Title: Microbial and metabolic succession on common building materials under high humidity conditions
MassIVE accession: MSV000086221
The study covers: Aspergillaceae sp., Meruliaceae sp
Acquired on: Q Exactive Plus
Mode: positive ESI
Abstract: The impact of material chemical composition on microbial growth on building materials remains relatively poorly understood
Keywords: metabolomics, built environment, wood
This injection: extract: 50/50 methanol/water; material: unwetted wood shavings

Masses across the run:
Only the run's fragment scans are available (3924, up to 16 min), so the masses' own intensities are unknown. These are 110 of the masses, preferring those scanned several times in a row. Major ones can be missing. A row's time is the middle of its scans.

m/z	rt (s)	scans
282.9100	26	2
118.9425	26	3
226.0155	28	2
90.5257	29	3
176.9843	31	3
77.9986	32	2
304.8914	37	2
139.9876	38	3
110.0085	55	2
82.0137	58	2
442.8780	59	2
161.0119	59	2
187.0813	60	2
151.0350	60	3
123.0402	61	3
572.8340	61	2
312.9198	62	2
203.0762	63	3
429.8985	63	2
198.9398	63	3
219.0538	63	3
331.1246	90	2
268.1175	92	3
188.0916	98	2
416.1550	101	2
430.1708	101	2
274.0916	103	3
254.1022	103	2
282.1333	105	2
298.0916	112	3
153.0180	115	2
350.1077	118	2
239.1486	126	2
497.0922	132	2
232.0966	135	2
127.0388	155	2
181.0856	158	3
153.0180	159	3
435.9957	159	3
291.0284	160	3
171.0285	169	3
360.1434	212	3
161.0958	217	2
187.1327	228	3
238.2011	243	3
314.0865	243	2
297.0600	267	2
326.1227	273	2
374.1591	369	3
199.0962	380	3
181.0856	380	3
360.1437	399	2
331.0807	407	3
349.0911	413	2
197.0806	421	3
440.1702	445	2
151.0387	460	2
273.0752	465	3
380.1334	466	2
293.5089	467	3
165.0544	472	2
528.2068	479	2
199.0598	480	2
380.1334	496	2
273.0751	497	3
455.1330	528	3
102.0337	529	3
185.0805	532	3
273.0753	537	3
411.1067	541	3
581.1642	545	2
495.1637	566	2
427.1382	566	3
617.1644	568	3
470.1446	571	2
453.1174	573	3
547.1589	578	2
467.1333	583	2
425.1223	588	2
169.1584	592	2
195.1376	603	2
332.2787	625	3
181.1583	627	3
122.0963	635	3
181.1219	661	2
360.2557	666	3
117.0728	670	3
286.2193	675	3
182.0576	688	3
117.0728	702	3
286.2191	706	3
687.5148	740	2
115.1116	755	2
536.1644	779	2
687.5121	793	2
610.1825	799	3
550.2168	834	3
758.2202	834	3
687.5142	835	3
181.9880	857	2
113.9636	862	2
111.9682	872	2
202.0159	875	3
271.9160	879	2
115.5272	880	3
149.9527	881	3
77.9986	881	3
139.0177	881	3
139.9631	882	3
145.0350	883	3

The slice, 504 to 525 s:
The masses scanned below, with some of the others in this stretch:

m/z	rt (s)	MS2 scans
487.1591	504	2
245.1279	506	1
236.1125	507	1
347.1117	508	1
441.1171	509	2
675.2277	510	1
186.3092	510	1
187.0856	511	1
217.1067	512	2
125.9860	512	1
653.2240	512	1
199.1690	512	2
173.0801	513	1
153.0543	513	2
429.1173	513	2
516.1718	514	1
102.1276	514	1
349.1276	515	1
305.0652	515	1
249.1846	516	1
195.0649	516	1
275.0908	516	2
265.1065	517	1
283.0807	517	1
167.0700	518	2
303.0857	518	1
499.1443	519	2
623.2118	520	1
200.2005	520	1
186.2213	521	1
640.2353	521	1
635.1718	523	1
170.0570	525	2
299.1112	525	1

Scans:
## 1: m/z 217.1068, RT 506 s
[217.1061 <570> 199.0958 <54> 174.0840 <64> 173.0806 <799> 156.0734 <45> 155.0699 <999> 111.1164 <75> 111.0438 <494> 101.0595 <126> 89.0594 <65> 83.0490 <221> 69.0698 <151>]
Tentatively Lactone G (AA-DEG), O=C1CCCCC(=O)OCCOCCO1 (C10H16O5, [M+H]+).
Peaks:
  217.1061 precursor
  199.0958 C10H15O4+ loss of H2O
  173.0806 C8H13O4+ loss of C2H4O
  155.0699 C8H11O3+ loss of C2H6O2
  111.1164 C8H15+
  111.0438 C6H7O2+
  101.0595 C5H9O2+
  89.0594 C4H9O2+
  83.0490 C5H7O+
  69.0698 C5H9+
Ranked candidates for C10H16O5 [M+H]+:
  Lactone G (AA-DEG), O=C1CCCCC(=O)OCCOCCO1, p=61%
  other, p=39%

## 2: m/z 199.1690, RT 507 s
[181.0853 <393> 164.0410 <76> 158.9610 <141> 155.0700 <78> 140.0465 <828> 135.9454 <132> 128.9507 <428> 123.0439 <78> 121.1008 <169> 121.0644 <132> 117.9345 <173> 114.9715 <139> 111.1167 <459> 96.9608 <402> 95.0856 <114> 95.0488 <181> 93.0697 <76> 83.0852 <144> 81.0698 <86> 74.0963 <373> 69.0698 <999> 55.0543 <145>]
Ion C12H23O2+, likely [M+H]+ of C12H22O2; structure open. Much of the strong signal is not assigned to this ion.

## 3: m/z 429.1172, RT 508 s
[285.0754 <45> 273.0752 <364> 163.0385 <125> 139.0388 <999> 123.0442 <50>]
Ion C22H21O9+, likely [M+H]+ of C22H20O9; structure open.
Peaks:
  285.0754 C16H13O5+
  273.0752 C15H13O5+
  163.0385 C9H7O3+
  139.0388 C7H7O3+
  123.0442 C7H7O2+
Ranked candidates for C22H20O9 [M+H]+:
  Catechin 3-O-(1-hydroxy-6-oxo-2-cyclohexene-1-carboxylate), O=C1CCC=CC1(O)C(=O)OC1Cc2c(O)cc(O)cc2OC1c1ccc(O)c(O)c1, p=15%
  other, p=85%

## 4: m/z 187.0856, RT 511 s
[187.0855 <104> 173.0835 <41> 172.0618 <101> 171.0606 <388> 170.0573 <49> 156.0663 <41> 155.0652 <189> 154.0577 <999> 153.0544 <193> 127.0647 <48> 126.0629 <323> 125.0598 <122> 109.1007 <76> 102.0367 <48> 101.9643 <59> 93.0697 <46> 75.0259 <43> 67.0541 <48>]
Low-mass fragments fit 125.0598 C7H9O2+, 109.1007 C8H13+. Formula: undetermined. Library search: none.

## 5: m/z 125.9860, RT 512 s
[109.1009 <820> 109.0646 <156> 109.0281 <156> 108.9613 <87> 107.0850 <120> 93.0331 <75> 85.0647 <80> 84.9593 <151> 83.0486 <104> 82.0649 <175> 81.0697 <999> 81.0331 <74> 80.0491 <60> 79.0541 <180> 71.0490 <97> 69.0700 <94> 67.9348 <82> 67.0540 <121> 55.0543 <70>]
Formula: undetermined. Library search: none.

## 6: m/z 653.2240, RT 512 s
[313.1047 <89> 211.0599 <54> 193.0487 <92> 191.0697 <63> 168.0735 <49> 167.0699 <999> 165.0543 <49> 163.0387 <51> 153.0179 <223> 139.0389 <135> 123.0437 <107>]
Low-mass fragments fit 139.0389 C7H7O3+, 123.0437 C7H7O2+. Formula: undetermined. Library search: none.

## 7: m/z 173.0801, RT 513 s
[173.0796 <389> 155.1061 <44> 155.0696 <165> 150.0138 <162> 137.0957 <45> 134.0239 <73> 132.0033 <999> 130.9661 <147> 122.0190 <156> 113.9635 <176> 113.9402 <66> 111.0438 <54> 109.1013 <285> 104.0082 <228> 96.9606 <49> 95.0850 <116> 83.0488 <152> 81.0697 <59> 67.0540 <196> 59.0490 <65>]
Mass differences fit H2O to 155.0696. Low-mass fragments fit 111.0438 C6H7O2+, 95.0850 C7H11+, 83.0488 C5H7O+, 81.0697 C6H9+, 67.0540 C5H7+, 59.0490 C3H7O+. Formula: undetermined. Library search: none.

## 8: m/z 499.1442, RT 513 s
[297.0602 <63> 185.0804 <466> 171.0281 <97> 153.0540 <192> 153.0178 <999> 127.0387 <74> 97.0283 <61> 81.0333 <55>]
Composition C22H27O13+; not identified further. Class: Organooxygen compounds.
Peaks:
  297.0602 C13H13O8+
  185.0804 C9H13O4+
  171.0281 C7H7O5+
  153.0540 C8H9O3+
  153.0178 C7H5O4+
  127.0387 C6H7O3+
  97.0283 C5H5O2+
  81.0333 C5H5O+

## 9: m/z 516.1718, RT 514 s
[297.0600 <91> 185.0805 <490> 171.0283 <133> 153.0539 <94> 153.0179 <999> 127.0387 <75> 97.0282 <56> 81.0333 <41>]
[M+NH4]+ of C22H26O13; a weak lead is COc1cc(OC2OC(COC(=O)c3cc(O)c(O)c(O)c3)C(O)C(O)C2O)cc(OC)c1OC or something close to it. Class: Organooxygen compounds.
Peaks:
  297.0600 C13H13O8+
  185.0805 C9H13O4+
  171.0283 C7H7O5+
  153.0539 C8H9O3+
  153.0179 C7H5O4+
  127.0387 C6H7O3+
  97.0282 C5H5O2+
  81.0333 C5H5O+
Ranked candidates for C22H26O13 [M+NH4]+:
  COc1cc(OC2OC(COC(=O)c3cc(O)c(O)c(O)c3)C(O)C(O)C2O)cc(OC)c1OC, p=39%
  COc1cc(OC)c(OC2OC(COC(=O)c3cc(O)c(O)c(O)c3)C(O)C(O)C2O)c(OC)c1, p=7%
  other, p=54%

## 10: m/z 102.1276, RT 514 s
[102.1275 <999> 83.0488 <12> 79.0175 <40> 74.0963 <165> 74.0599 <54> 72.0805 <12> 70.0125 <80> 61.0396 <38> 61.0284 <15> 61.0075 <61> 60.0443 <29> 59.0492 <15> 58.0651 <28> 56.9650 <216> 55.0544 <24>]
Composition C6H16N+; not identified further.

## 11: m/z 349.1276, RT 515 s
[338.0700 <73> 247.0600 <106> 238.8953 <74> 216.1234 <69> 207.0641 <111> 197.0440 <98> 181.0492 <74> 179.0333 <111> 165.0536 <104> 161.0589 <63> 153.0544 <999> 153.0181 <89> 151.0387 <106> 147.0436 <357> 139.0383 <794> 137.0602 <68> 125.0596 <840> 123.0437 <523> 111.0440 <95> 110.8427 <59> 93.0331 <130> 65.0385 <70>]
Ion C18H21O7+, likely [M+H]+ of C18H20O7; structure open.
Peaks:
  247.0600 C13H11O5+
  207.0641 C11H11O4+
  197.0440 C9H9O5+
  181.0492 C9H9O4+
  179.0333 C9H7O4+
  165.0536 C9H9O3+
  161.0589 C10H9O2+
  153.0544 C8H9O3+
  153.0181 C7H5O4+
  151.0387 C8H7O3+
  147.0436 C9H7O2+
  139.0383 C7H7O3+
  137.0602 C8H9O2+
  125.0596 C7H9O2+
  123.0437 C7H7O2+
  111.0440 C6H7O2+
  93.0331 C6H5O+
  65.0385 C5H5+

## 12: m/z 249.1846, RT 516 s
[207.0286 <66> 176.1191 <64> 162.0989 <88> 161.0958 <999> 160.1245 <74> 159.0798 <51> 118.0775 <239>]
Composition C16H25O2+; not identified further. May be an in-source fragment.
Peaks:
  161.0958 C11H13O+ loss of C5H12O
  118.0775 C9H10+•

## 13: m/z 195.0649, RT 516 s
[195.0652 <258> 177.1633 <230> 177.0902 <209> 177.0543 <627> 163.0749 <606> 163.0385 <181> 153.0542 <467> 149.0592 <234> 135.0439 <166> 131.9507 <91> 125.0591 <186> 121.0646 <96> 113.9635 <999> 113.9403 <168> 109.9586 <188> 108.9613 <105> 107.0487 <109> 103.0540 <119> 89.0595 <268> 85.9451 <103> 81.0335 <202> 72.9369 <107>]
Ion C10H11O4+, likely [M+H]+ of C10H10O4; structure open.

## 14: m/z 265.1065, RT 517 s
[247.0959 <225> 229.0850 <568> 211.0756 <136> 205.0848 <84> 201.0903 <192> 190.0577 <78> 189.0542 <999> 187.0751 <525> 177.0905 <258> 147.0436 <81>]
Composition C14H17O5+; not identified further.
Peaks:
  247.0959 C14H15O4+ loss of H2O
  229.0850 C14H13O3+ loss of 2 H2O
  211.0756 C14H11O2+ loss of 3 H2O
  205.0848 C12H13O3+ loss of C2H4O2
  201.0903 C13H13O2+ loss of CH2O2 + H2O
  189.0542 C11H9O3+ loss of C3H8O2
  187.0751 C12H11O2+ loss of C2H6O3
  177.0905 C11H13O2+ loss of C3H4O3
  147.0436 C9H7O2+

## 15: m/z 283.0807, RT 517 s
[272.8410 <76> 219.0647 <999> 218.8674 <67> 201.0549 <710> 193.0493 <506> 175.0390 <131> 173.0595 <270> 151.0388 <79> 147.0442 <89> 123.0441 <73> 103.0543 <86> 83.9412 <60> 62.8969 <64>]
Ion C13H15O7+, likely [M+H]+ of C13H14O7; structure open.
Peaks:
  219.0647 C12H11O4+ loss of CH2O2 + H2O
  201.0549 C12H9O3+
  193.0493 C10H9O4+ loss of C3H6O3
  175.0390 C10H7O3+
  173.0595 C11H9O2+
  151.0388 C8H7O3+
  147.0442 C9H7O2+
  123.0441 C7H7O2+
  103.0543 C8H7+

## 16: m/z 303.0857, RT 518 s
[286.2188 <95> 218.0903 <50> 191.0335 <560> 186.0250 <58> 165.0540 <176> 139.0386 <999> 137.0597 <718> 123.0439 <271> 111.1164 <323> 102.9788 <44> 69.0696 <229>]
Ion C16H15O6+, likely [M+H]+ of C16H14O6; structure open.
Peaks:
  191.0335 C10H7O4+
  165.0540 C9H9O3+
  139.0386 C7H7O3+
  137.0597 C8H9O2+
  123.0439 C7H7O2+
  69.0696 C5H9+

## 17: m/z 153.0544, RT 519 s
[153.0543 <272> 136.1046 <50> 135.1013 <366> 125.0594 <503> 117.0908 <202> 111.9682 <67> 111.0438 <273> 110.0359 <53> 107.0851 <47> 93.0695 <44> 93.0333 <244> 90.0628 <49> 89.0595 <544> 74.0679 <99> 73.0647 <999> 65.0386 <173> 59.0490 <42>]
Composition C8H9O3+; not identified further. May be an in-source fragment.

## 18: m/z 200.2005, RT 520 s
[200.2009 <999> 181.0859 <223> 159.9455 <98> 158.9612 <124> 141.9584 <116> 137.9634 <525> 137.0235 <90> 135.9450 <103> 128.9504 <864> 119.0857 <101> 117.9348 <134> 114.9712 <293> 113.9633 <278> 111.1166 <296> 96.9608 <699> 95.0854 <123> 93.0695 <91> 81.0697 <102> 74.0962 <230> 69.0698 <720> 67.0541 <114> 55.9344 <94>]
Tentative composition C12H26NO+. This scan alone may not settle the call. Much of the strong signal is not assigned to this ion.

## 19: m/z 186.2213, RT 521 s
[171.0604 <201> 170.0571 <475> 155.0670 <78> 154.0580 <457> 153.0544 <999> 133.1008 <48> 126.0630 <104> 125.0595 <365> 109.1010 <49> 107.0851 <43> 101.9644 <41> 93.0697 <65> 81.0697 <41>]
Tentative composition C12H28N+. Much of the strong signal is not assigned to this ion.

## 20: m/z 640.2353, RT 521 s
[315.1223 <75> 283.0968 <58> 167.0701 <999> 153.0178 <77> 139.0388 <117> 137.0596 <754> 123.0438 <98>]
Low-mass fragments fit 139.0388 C7H7O3+, 123.0438 C7H7O2+. Tentative formulas, best first: C28H38N3O14+ 0.11. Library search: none.

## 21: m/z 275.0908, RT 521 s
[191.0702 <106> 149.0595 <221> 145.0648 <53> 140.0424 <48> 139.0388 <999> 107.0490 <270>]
Neutral formula C15H14O5 ([M+H]+); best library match Afzelechin, SMILES Oc1ccc(C2Oc3cc(O)cc(O)c3CC2O)cc1. Compound class: Flavonoids.
Peaks:
  191.0702 C11H11O3+ loss of C4H4O2
  149.0595 C9H9O2+
  145.0648 C10H9O+
  139.0388 C7H7O3+
  107.0490 C7H7O+ hydroxybenzyl

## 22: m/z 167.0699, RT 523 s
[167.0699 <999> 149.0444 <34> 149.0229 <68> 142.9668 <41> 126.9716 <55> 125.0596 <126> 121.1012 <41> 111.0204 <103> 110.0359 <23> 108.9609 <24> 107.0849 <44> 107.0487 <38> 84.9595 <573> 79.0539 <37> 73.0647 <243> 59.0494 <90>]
Ion C9H11O3+, likely [M+H]+ of C9H10O3; structure open.

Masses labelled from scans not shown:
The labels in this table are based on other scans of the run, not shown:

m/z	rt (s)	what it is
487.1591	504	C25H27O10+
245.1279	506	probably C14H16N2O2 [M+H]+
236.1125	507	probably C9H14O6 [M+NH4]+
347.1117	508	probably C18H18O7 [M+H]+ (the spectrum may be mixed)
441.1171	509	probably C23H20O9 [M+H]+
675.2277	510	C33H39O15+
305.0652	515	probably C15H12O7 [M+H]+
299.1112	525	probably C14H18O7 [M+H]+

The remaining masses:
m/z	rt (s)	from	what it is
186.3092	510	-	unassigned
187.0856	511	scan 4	unassigned
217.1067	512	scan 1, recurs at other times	tentatively Lactone G (AA-DEG), C10H16O5 [M+H]+, usually a lab contaminant (perhaps background, or a peak's tail)
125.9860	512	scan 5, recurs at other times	unassigned (perhaps background, or a peak's tail)
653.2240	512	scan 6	unassigned
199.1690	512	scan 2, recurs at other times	probably C12H22O2 [M+H]+ (the spectrum may be mixed) (perhaps background, or a peak's tail)
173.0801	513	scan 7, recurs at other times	unassigned (perhaps background, or a peak's tail)
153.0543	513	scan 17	probably C8H9O3+
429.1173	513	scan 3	probably C22H20O9 [M+H]+
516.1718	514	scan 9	tentatively COc1cc(OC2OC(COC(=O)c3cc(O)c(O)c(O)c3)C(O)C(O)C2O)cc(OC)c1OC or an isomer, C22H26O13 [M+NH4]+
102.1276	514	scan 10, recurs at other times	probably C6H16N+ (perhaps background, or a peak's tail)
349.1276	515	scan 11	probably C18H20O7 [M+H]+
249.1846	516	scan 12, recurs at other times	C16H25O2+ (perhaps background, or a peak's tail)
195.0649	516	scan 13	probably C10H10O4 [M+H]+
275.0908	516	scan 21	putatively Afzelechin, C15H14O5 [M+H]+
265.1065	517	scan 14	C14H17O5+
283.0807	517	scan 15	probably C13H14O7 [M+H]+
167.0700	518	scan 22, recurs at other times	probably C9H10O3 [M+H]+ (perhaps background, or a peak's tail)
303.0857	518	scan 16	probably C16H14O6 [M+H]+
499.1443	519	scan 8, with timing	probably [M+H]+ of the molecule that gives 516.1718 (C22H26O13)
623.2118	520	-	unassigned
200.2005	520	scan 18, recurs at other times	tentatively C12H26NO+ (the spectrum may be mixed) (perhaps background, or a peak's tail)
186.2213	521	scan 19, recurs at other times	tentatively C12H28N+ (the spectrum may be mixed) (perhaps background, or a peak's tail)
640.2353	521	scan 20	unassigned
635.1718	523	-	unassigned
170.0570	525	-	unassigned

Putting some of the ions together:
- At 514 s, 2 masses probably come from one molecule, tentatively COc1cc(OC2OC(COC(=O)c3cc(O)c(O)c(O)c3)C(O)C(O)C2O)cc(OC)c1OC or an isomer (C22H26O13): 516.1718 [M+NH4]+ and 499.1443 [M+H]+.